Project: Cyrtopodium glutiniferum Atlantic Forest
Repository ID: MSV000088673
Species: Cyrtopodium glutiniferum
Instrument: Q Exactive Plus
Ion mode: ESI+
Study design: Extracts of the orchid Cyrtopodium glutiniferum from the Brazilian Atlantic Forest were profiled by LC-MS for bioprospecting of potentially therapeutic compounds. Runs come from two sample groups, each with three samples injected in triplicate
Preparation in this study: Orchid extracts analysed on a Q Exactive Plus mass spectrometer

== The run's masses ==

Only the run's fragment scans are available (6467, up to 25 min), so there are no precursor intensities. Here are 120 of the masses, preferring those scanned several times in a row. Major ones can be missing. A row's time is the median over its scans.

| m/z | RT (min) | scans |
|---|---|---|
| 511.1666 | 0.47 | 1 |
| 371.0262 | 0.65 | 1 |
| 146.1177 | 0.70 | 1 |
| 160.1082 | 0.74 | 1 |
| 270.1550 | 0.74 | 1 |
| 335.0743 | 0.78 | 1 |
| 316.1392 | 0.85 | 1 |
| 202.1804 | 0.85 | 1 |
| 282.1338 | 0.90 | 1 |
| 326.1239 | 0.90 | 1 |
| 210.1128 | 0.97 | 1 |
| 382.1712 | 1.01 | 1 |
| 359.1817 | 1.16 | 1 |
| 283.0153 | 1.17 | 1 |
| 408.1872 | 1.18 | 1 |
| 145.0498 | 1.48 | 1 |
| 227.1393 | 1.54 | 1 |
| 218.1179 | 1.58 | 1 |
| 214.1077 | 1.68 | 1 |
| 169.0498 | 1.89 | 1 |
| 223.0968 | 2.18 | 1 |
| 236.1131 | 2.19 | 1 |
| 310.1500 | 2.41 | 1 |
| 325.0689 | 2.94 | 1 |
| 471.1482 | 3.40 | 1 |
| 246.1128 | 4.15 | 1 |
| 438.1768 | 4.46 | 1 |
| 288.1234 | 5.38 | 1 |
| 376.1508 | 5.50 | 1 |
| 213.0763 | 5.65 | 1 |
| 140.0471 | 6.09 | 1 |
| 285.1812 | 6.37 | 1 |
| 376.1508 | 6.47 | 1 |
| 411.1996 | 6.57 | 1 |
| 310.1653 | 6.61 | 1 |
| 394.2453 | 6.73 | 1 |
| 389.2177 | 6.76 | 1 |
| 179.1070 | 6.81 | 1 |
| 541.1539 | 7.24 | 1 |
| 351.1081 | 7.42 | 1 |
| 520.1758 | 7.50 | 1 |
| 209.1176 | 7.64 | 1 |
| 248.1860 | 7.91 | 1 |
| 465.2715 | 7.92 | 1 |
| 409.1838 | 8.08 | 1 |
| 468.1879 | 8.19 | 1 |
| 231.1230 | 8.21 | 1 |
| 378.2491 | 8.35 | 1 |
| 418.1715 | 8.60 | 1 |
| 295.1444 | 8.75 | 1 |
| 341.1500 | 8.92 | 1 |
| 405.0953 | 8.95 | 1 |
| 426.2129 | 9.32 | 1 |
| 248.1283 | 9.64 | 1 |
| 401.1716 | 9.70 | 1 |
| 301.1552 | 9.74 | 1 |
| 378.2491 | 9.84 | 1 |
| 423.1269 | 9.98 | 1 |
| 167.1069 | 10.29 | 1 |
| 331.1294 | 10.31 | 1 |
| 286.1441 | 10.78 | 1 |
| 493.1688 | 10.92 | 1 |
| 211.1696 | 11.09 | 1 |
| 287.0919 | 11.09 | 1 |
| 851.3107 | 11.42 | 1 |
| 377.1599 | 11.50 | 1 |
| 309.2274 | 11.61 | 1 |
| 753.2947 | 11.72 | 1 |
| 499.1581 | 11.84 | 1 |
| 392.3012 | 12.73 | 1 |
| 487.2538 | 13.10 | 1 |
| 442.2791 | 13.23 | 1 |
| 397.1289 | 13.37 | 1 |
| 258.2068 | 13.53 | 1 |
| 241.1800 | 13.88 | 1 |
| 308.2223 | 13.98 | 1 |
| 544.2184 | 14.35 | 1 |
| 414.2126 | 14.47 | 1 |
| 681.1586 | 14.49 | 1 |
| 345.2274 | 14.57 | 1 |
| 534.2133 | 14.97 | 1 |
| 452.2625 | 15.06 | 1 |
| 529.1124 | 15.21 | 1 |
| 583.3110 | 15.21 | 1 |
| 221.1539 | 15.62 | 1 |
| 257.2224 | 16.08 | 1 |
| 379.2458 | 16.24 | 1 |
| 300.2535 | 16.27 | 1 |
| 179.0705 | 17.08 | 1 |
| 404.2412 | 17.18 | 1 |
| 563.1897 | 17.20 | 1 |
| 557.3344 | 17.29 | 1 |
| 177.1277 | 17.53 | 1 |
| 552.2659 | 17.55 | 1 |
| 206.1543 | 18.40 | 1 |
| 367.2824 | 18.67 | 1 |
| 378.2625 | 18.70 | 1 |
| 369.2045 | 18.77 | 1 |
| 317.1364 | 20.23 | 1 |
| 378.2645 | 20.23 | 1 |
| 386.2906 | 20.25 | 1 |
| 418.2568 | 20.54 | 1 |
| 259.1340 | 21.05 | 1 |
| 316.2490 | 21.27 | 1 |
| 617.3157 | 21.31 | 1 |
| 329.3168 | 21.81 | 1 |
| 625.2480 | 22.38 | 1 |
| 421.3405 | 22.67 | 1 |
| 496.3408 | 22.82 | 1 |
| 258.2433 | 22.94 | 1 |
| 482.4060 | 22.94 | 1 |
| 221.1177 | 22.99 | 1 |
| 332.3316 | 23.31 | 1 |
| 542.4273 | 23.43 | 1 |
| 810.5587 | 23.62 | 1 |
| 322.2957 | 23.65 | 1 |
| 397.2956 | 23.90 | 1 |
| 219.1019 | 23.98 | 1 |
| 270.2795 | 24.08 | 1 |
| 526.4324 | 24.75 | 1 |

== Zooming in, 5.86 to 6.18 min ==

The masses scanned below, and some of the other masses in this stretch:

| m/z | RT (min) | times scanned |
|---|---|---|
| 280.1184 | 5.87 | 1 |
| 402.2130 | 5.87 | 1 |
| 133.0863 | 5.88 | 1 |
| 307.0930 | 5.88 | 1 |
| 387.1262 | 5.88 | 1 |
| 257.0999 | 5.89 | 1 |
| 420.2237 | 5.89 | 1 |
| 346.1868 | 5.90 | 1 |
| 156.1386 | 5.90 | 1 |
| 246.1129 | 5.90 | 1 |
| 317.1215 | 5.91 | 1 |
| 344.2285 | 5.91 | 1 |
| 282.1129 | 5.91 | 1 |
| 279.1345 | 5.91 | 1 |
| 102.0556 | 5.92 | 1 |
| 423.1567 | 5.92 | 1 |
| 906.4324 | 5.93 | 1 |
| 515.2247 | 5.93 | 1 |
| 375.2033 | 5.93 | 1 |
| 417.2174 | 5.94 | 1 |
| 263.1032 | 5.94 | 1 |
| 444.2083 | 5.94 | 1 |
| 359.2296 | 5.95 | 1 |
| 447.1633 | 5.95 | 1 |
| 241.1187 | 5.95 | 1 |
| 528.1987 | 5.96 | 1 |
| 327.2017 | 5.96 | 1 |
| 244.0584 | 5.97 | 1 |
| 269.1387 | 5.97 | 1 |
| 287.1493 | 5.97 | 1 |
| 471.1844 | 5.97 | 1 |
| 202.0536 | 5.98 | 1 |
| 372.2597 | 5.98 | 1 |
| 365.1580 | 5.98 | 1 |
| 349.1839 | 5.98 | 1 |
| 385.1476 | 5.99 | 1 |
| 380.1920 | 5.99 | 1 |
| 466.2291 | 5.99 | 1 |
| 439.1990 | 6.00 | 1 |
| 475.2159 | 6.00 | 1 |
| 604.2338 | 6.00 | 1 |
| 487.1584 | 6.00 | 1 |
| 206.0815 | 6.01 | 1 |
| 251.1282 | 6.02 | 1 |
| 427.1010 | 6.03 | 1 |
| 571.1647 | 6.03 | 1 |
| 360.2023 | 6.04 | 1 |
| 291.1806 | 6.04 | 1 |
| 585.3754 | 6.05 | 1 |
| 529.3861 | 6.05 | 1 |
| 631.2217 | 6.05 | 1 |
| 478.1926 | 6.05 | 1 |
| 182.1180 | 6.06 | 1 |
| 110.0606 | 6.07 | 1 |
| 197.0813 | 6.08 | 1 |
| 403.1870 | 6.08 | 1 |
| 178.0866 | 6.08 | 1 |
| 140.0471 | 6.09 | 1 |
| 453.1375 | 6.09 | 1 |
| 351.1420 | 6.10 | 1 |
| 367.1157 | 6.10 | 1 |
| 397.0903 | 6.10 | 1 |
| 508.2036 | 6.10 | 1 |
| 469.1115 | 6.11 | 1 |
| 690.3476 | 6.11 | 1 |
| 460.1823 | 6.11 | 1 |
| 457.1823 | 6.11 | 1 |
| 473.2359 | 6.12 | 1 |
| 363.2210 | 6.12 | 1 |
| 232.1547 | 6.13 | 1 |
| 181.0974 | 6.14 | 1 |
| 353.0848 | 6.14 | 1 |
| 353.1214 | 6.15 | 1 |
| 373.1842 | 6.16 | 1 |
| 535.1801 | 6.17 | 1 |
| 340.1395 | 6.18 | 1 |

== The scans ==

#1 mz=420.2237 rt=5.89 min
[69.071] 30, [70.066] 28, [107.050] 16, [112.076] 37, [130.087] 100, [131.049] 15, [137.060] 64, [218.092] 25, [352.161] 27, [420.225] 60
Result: Ion formula C19H34NO9+; adduct and structure open. This ion alone may not settle the call. Confidence 0.94.
Assigned peaks:
69.071 = C5H9+
70.066 = C4H8N+
107.050 = C7H7O+
112.076 = C6H10NO+
130.087 = C6H12NO2+
131.049 = C9H7O+
137.060 = C8H9O2+
420.225 = precursor

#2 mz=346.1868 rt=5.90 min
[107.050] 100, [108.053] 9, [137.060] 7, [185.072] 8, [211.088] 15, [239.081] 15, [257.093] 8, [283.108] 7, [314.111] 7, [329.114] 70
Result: C16H28NO7+; most likely C16H24O7 as [M+NH4]+. No structure assigned. Confidence 0.93.
Ranked candidates for C16H24O7 [M+NH4]+:
Rhododendrin, CC(CCc1ccc(O)cc1)OC1OC(CO)C(O)C(O)C1O 13%
other 87%
Assigned peaks:
107.050 = C7H7O+
137.060 = C8H9O2+

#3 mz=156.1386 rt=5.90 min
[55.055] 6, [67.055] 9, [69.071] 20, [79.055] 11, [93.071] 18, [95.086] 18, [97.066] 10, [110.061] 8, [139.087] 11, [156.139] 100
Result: Ion formula C9H18NO+; adduct and structure open. Confidence 0.99.
Ranked candidates for C9H19NO2 [M+H-H2O]+:
9-aminononanoic acid, NCCCCCCCCC(=O)O 15%
other 85%
Assigned peaks:
55.055 = C4H7+
67.055 = C5H7+ (loss of C4H11NO)
69.071 = C5H9+ (loss of C4H9NO)
79.055 = C6H7+
93.071 = C7H9+
95.086 = C7H11+ (loss of C2H7NO)
97.066 = C6H9O+ (loss of C3H9N)
156.139 = precursor

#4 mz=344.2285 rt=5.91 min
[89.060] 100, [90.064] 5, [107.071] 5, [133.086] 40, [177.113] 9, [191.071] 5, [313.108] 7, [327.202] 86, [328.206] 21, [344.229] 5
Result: heptaethylene glycol, OCCOCCOCCOCCOCCOCCOCCO or a close isomer (C14H30O8, [M+NH4]+). Confidence 0.96. Class: Organooxygen compounds.
Ranked candidates for C14H30O8 [M+NH4]+:
heptaethylene glycol, OCCOCCOCCOCCOCCOCCOCCO 47%
other 53%
Assigned peaks:
89.060 = C4H9O2+
107.071 = C4H11O3+
133.086 = C6H13O3+
177.113 = C8H17O4+
327.202 = C14H31O8+ (loss of NH3)
344.229 = precursor

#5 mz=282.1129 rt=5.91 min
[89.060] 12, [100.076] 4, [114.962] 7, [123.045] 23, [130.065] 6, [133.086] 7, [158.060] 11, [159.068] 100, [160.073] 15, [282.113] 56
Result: C17H16NO3+; most likely C17H15NO3 as [M+H]+. No structure assigned. Confidence 0.98.
Assigned peaks:
100.076 = C5H10NO+
123.045 = C7H7O2+
130.065 = C9H8N+
158.060 = C10H8NO+
159.068 = C10H9NO+•
282.113 = precursor

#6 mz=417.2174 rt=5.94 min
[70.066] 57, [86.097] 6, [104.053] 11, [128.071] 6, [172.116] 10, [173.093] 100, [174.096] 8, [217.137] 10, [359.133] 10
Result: C18H33N4O5S+; most likely C18H32N4O5S as [M+H]+. No structure assigned. Confidence 0.99. Class: Carboxylic acids and derivatives.
Ranked candidates for C18H32N4O5S [M+H]+:
CSCCC(N)C(=O)NC(CC(C)C)C(=O)N1CCCC1C(=O)NCC(=O)O (in silico) 9%
CCC(C)C(NC(=O)C(N)CCSC)C(=O)N1CCCC1C(=O)NCC(=O)O (in silico) 5%
other 86%
Assigned peaks:
70.066 = C4H8N+
86.097 = C5H12N+
104.053 = C4H10NS+
128.071 = C6H10NO2+
172.116 = C9H18NS+
173.093 = C7H13N2O3+
217.137 = C10H21N2OS+

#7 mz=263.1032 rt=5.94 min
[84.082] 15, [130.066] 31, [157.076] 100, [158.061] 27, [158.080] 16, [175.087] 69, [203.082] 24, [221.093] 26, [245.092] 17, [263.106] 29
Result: C13H15N2O4+; most likely C13H14N2O4 as [M+H]+. No structure assigned. Confidence 0.94. Class: Indoles and derivatives.
Ranked candidates for C13H14N2O4 [M+H]+:
CC(=O)N1C(C(=O)O)CC2(O)c3ccccc3NC12 22%
2-acetamido-3-(2-oxo-1,3-dihydroindol-3-yl)propanoic acid, CC(=O)NC(CC1C(=O)Nc2ccccc21)C(=O)O 16%
other 62%
Assigned peaks:
84.082 = C5H10N+
130.066 = C9H8N+
157.076 = C10H9N2+
158.061 = C10H8NO+
175.087 = C10H11N2O+ (loss of C3H4O3)
203.082 = C11H11N2O2+ (loss of C2H4O2)
221.093 = C11H13N2O3+ (loss of C2H2O)
245.092 = C13H13N2O3+ (loss of H2O)
263.106 = precursor

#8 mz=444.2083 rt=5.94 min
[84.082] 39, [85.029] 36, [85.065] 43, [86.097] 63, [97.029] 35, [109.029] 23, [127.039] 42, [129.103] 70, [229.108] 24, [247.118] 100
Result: Ion formula C17H34NO12+; adduct and structure open. Confidence 1.00.
Assigned peaks:
85.029 = C4H5O2+
85.065 = C5H9O+
97.029 = C5H5O2+
109.029 = C6H5O2+
127.039 = C6H7O3+
229.108 = C11H17O5+
247.118 = C11H19O6+

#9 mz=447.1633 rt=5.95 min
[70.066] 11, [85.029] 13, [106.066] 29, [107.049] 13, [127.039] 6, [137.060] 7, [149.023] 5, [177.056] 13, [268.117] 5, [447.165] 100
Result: By mass alone: 127.039 C6H7O3+, 107.049 C7H7O+, 106.066 C7H8N+, 85.029 C4H5O2+, 70.066 C4H8N+. Possible markers: 70.066 (proline immonium).

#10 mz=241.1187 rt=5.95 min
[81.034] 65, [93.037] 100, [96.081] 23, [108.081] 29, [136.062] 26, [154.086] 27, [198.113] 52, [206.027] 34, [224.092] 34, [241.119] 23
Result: Best ion formula, uncertain: C11H17N2O4+. Confidence 0.79.
Assigned peaks:
81.034 = C5H5O+
96.081 = C6H10N+
108.081 = C7H10N+
136.062 = C4H10NO4+
154.086 = C8H12NO2+ (loss of C3H5NO2)
198.113 = C10H16NO3+ (loss of HNCO)
224.092 = C11H14NO4+ (loss of NH3)
241.119 = precursor

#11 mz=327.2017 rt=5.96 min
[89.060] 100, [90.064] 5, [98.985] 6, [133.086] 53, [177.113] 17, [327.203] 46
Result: Elutes with scan 4, and together they fit one molecule, C14H30O8, as [M+NH4]+ there and [M+H]+ here. That would make the ion C14H31O8+.
Assigned peaks:
89.060 = C4H9O2+
133.086 = C6H13O3+
177.113 = C8H17O4+
327.203 = precursor

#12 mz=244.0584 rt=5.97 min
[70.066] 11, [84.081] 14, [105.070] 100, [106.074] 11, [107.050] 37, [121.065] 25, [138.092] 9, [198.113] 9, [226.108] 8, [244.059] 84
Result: By mass alone: 121.065 C8H9O+, 107.050 C7H7O+, 105.070 C8H9+, 84.081 C5H10N+, 70.066 C4H8N+. Ranked ion formulas (unconfirmed): C6H15NO7P+ 0.45.

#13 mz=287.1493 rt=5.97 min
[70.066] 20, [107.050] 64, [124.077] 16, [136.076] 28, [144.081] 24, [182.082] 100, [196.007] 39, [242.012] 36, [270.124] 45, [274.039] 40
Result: Neutral losses: NH3 to 270.124. By mass alone: 144.081 C10H10N+, 136.076 C8H10NO+, 124.077 C7H10NO+, 107.050 C7H7O+. Possible markers: 136.076 (tyrosine immonium).

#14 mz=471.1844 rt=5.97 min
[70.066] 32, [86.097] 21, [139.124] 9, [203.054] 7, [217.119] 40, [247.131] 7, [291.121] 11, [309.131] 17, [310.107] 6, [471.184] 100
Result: Neutral losses: C6H12O6 to 291.121. By mass alone: 139.124 C8H15N2+, 86.097 C5H12N+. Possible markers: 86.097 (leucine or isoleucine immonium).

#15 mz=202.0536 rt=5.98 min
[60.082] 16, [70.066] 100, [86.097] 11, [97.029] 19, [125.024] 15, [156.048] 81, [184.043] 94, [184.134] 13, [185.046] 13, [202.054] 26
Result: C8H12NO3S+; most likely C8H11NO3S as [M+H]+. No structure assigned. Confidence 0.77.
Assigned peaks:
70.066 = C4H8N+
86.097 = C5H12N+
97.029 = C5H5O2+
125.024 = C6H5O3+ (loss of C2H7NS)
156.048 = C7H10NOS+ (loss of CH2O2)
184.043 = C8H10NO2S+ (loss of H2O)
202.054 = precursor

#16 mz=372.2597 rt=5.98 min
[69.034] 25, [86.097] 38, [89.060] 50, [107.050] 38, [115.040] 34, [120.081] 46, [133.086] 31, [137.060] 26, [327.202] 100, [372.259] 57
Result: Neutral losses: C2H7N to 327.202. By mass alone: 133.086 C6H13O3+, 120.081 C8H10N+, 115.040 C5H7O3+, 107.050 C7H7O+, 89.060 C4H9O2+, 86.097 C5H12N+, 69.034 C4H5O+. Possible markers: 133.086 (polyethylene glycol unit), 120.081 (phenylalanine immonium), 89.060 (polyethylene glycol unit).

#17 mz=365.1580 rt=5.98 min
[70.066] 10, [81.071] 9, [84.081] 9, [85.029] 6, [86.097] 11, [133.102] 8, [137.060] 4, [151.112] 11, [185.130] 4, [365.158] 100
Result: Elutes with scan 4, and together they fit one molecule, C14H30O8, as [M+NH4]+ there and [M+K]+ here. Going by this scan only: By mass alone: 151.112 C10H15O+, 133.102 C10H13+, 86.097 C5H12N+, 85.029 C4H5O2+, 84.081 C5H10N+, 81.071 C6H9+, 70.066 C4H8N+. Possible markers: 86.097 (leucine or isoleucine immonium), 84.081 (lysine or pipecolate immonium), 70.066 (proline immonium).

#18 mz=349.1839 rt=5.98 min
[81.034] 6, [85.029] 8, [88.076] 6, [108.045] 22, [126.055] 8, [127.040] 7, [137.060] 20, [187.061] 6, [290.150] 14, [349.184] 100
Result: Comes out with scan 4, and the two masses fit one molecule, C14H30O8, as [M+NH4]+ there and [M+Na]+ here. From this scan alone: By mass alone: 127.040 C6H7O3+, 126.055 C6H8NO2+, 108.045 C6H6NO+, 88.076 C4H10NO+, 85.029 C4H5O2+, 81.034 C5H5O+.

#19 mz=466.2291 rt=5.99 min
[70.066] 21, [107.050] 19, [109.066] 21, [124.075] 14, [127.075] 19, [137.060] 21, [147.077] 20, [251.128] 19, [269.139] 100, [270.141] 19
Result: Ion formula C20H36NO11+; adduct and structure open. Confidence 0.98.
Assigned peaks:
107.050 = C7H7O+
109.066 = C7H9O+
127.075 = C7H11O2+
137.060 = C8H9O2+
269.139 = C14H21O5+

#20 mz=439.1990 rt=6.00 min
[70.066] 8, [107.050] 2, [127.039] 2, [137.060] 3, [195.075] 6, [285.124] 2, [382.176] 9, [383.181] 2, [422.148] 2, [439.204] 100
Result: Comes out with scan 6, and the two masses fit one molecule, C18H32N4O5S, as [M+H]+ there and [M+Na]+ here. From this scan alone: By mass alone: 127.039 C6H7O3+, 107.050 C7H7O+.

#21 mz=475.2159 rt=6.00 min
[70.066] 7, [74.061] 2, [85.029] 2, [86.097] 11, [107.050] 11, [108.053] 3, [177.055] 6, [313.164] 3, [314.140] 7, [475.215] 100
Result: Neutral losses: C6H10O5 to 313.164. By mass alone: 107.050 C7H7O+, 86.097 C5H12N+, 74.061 C3H8NO+, 70.066 C4H8N+. Possible markers: 86.097 (leucine or isoleucine immonium), 70.066 (proline immonium).

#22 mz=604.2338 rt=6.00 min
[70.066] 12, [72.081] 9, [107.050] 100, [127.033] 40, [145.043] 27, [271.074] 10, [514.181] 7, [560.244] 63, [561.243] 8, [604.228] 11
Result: By mass alone: 107.050 C7H7O+, 72.081 C4H10N+, 70.066 C4H8N+.

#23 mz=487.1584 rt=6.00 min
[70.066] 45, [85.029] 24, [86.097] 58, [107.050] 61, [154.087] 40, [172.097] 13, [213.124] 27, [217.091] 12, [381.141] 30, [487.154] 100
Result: By mass alone: 154.087 C8H12NO2+, 107.050 C7H7O+, 86.097 C5H12N+, 85.029 C4H5O2+.

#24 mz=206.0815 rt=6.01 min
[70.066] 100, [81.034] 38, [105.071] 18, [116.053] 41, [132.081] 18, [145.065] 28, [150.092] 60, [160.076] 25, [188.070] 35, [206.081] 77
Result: Ion formula C11H12NO3+; adduct and structure open. Confidence 0.98.
Assigned peaks:
70.066 = C4H8N+
81.034 = C5H5O+
105.071 = C8H9+
132.081 = C9H10N+ (loss of C2H2O3)
145.065 = C10H9O+ (loss of CH3NO2)
150.092 = C9H12NO+ (loss of C2O2)
160.076 = C10H10NO+ (loss of CH2O2)
206.081 = precursor

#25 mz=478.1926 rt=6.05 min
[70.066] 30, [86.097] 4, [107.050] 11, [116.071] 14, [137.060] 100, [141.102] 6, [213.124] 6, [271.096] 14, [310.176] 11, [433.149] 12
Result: Ion formula C20H32NO12+; adduct and structure open. Confidence 1.00. Class: Organooxygen compounds.
Assigned peaks:
107.050 = C7H7O+
137.060 = C8H9O2+

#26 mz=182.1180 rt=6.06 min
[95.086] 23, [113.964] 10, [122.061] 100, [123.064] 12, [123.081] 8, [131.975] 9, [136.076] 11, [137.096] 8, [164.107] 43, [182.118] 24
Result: Ion formula C10H16NO2+; adduct and structure open. Confidence 1.00.
Assigned peaks:
95.086 = C7H11+ (loss of C3H5NO2)
122.061 = C7H8NO+ (loss of C3H8O)
123.081 = C8H11O+ (loss of C2H5NO)
136.076 = C8H10NO+ (loss of C2H6O)
137.096 = C9H13O+ (loss of CH3NO)
164.107 = C10H14NO+ (loss of H2O)
182.118 = precursor

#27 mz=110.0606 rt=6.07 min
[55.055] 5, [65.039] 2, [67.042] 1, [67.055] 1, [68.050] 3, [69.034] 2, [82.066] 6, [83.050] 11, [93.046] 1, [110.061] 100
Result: Ion formula C6H8NO+; adduct and structure open. Confidence 0.95.
Assigned peaks:
55.055 = C4H7+ (loss of C2HNO)
65.039 = C5H5+ (loss of CH3NO)
67.055 = C5H7+ (loss of HNCO)
68.050 = C4H6N+ (loss of C2H2O)
69.034 = C4H5O+ (loss of C2H3N)
82.066 = C5H8N+ (loss of CO)
83.050 = C5H7O+ (loss of HCN)
110.061 = precursor

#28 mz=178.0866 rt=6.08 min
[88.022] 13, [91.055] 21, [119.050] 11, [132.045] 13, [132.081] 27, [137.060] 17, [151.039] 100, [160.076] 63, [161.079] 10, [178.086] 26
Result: C10H12NO2+; most likely C10H11NO2 as [M+H]+. No structure assigned. Confidence 0.83.
Assigned peaks:
91.055 = C7H7+ (loss of C3H5NO2)
119.050 = C8H7O+ (loss of C2H5NO)
132.045 = C8H6NO+ (loss of C2H6O)
132.081 = C9H10N+ (loss of CH2O2)
137.060 = C8H9O2+ (loss of C2H3N)
160.076 = C10H10NO+ (loss of H2O)
178.086 = precursor

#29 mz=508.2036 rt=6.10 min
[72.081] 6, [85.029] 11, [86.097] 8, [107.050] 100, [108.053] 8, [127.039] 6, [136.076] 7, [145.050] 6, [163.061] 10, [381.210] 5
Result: C21H34NO13+; most likely C21H30O13 as [M+NH4]+. No structure assigned. Confidence 0.85. Class: Organooxygen compounds.
Assigned peaks:
85.029 = C4H5O2+
107.050 = C7H7O+
127.039 = C6H7O3+
145.050 = C6H9O4+
163.061 = C6H11O5+

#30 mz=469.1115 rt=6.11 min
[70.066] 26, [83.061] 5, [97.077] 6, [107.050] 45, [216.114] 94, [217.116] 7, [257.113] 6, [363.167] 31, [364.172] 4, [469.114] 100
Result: By mass alone: 107.050 C7H7O+, 97.077 C5H9N2+.

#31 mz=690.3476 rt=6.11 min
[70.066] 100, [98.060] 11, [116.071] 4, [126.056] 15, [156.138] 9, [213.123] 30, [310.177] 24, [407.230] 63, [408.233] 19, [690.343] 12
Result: By mass alone: 126.056 C6H8NO2+, 98.060 C5H8NO+, 70.066 C4H8N+. Possible markers: 70.066 (proline immonium).

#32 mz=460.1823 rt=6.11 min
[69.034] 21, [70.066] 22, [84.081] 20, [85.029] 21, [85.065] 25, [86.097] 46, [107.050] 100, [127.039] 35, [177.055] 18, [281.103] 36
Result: Best ion formula, uncertain: C20H30NO11+. Confidence 0.60.
Assigned peaks:
69.034 = C4H5O+
85.029 = C4H5O2+
85.065 = C5H9O+
107.050 = C7H7O+
127.039 = C6H7O3+
177.055 = C10H9O3+
281.103 = C14H17O6+

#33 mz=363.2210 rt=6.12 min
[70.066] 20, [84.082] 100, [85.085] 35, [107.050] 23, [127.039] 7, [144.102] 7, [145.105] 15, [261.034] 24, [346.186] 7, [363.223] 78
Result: By mass alone: 107.050 C7H7O+, 84.082 C5H10N+, 70.066 C4H8N+. Possible markers: 84.082 (lysine or pipecolate immonium), 70.066 (proline immonium).

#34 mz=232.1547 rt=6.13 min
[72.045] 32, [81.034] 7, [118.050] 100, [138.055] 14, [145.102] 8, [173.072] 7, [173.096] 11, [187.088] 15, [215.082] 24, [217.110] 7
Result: Ion formula C11H22NO4+; adduct and structure open. Confidence 0.96.
Assigned peaks:
72.045 = C3H6NO+
81.034 = C5H5O+
118.050 = C4H8NO3+

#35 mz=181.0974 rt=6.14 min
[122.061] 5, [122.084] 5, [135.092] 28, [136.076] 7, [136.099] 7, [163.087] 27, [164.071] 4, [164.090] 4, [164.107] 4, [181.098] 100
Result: Ion formula C9H13N2O2+; adduct and structure open. Confidence 1.00.
Assigned peaks:
122.061 = C7H8NO+ (loss of C2H5NO)
122.084 = C7H10N2+•
135.092 = C8H11N2+ (loss of CH2O2)
136.076 = C8H10NO+ (loss of CH3NO)
163.087 = C9H11N2O+ (loss of H2O)
164.071 = C9H10NO2+ (loss of NH3)
181.098 = precursor

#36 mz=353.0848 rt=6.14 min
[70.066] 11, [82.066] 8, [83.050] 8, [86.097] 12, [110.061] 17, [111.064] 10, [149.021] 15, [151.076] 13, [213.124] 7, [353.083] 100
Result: By mass alone: 110.061 C6H8NO+, 86.097 C5H12N+, 83.050 C5H7O+, 82.066 C5H8N+, 70.066 C4H8N+. Possible markers: 86.097 (leucine or isoleucine immonium), 70.066 (proline immonium).

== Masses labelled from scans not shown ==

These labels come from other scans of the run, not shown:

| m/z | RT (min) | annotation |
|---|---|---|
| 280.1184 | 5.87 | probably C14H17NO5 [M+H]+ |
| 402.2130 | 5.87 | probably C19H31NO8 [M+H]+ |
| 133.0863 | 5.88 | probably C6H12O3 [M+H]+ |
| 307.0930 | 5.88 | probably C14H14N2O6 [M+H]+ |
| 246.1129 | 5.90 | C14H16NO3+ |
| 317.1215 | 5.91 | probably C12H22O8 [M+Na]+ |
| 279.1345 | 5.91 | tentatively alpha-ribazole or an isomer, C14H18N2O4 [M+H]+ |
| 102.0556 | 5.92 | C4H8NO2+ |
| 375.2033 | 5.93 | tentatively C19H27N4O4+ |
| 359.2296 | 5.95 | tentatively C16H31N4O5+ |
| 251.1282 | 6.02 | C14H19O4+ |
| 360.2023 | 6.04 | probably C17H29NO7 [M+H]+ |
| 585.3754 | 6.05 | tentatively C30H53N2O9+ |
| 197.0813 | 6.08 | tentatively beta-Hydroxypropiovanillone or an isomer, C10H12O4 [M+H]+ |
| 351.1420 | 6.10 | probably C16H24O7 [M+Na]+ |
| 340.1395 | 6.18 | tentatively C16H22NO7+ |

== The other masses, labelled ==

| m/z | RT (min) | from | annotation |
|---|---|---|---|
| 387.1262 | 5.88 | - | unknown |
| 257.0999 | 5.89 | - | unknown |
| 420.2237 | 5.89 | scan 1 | probably C19H34NO9+ |
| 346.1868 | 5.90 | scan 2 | probably C16H24O7 [M+NH4]+ |
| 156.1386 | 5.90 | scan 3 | C9H18NO+ |
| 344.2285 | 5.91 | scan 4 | heptaethylene glycol or an isomer, C14H30O8 [M+NH4]+, usually a lab contaminant |
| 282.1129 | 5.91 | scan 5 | probably C17H15NO3 [M+H]+ |
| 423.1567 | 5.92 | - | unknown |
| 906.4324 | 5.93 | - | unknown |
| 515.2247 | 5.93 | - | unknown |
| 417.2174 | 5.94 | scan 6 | probably C18H32N4O5S [M+H]+ |
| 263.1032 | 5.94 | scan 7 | probably C13H14N2O4 [M+H]+ |
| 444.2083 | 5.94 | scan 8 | C17H34NO12+ |
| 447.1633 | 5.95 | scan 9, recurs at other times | unknown (perhaps background, or a peak's tail) |
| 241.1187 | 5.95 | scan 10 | tentatively C11H17N2O4+ |
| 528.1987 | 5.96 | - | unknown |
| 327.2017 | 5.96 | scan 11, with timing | probably [M+H]+ of the molecule that gives 344.2285 (heptaethylene glycol or an isomer), usually a lab contaminant |
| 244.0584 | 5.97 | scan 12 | unknown |
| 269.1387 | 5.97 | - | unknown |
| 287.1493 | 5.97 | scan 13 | unknown |
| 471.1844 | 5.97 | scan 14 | unknown |
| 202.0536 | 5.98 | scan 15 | probably C8H11NO3S [M+H]+ |
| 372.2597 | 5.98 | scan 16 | unknown |
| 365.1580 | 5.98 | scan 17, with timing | probably [M+K]+ of the molecule that gives 344.2285 (heptaethylene glycol or an isomer), usually a lab contaminant |
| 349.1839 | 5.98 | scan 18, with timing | probably [M+Na]+ of the molecule that gives 344.2285 (heptaethylene glycol or an isomer), usually a lab contaminant |
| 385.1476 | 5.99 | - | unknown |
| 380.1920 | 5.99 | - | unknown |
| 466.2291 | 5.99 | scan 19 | C20H36NO11+ |
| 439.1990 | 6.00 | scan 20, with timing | probably [M+Na]+ of the molecule that gives 417.2174 (C18H32N4O5S) |
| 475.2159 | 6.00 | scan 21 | unknown |
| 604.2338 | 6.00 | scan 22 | unknown |
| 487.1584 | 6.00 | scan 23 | unknown |
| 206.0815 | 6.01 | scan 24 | C11H12NO3+ |
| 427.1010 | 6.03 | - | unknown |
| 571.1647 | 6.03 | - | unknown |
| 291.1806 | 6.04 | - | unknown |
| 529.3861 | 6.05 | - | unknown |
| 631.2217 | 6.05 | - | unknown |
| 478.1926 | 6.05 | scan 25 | C20H32NO12+ |
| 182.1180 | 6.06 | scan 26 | C10H16NO2+ |
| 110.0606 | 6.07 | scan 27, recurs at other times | C6H8NO+ (perhaps background, or a peak's tail) |
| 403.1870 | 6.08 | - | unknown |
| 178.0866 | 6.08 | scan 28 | probably C10H11NO2 [M+H]+ |
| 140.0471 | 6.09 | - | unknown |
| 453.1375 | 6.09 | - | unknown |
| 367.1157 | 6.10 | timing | probably [M+K]+ of the molecule that gives 351.1420 (C16H24O7) |
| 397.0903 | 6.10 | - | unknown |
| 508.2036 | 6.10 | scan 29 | probably C21H30O13 [M+NH4]+ |
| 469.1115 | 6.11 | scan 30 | unknown |
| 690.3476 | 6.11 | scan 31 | unknown |
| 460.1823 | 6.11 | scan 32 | tentatively C20H30NO11+ |
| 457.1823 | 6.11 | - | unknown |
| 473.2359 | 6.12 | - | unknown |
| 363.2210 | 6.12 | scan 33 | unknown |
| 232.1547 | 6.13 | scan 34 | C11H22NO4+ |
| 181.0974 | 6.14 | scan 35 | C9H13N2O2+ |
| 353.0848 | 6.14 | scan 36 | unknown |
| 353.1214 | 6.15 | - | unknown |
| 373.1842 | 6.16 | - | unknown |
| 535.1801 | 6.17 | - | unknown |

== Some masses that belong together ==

- At 5.91 min, 4 masses probably come from one molecule, heptaethylene glycol or an isomer (C14H30O8), usually a lab contaminant: 344.2285 [M+NH4]+, 327.2017 [M+H]+, 349.1839 [M+Na]+ and 365.1580 [M+K]+.
- At 5.94 min, 2 masses probably come from one molecule, C18H32N4O5S: 417.2174 [M+H]+ and 439.1990 [M+Na]+.
- At 6.10 min, 2 masses probably come from one molecule, C16H24O7: 351.1420 [M+Na]+ and 367.1157 [M+K]+.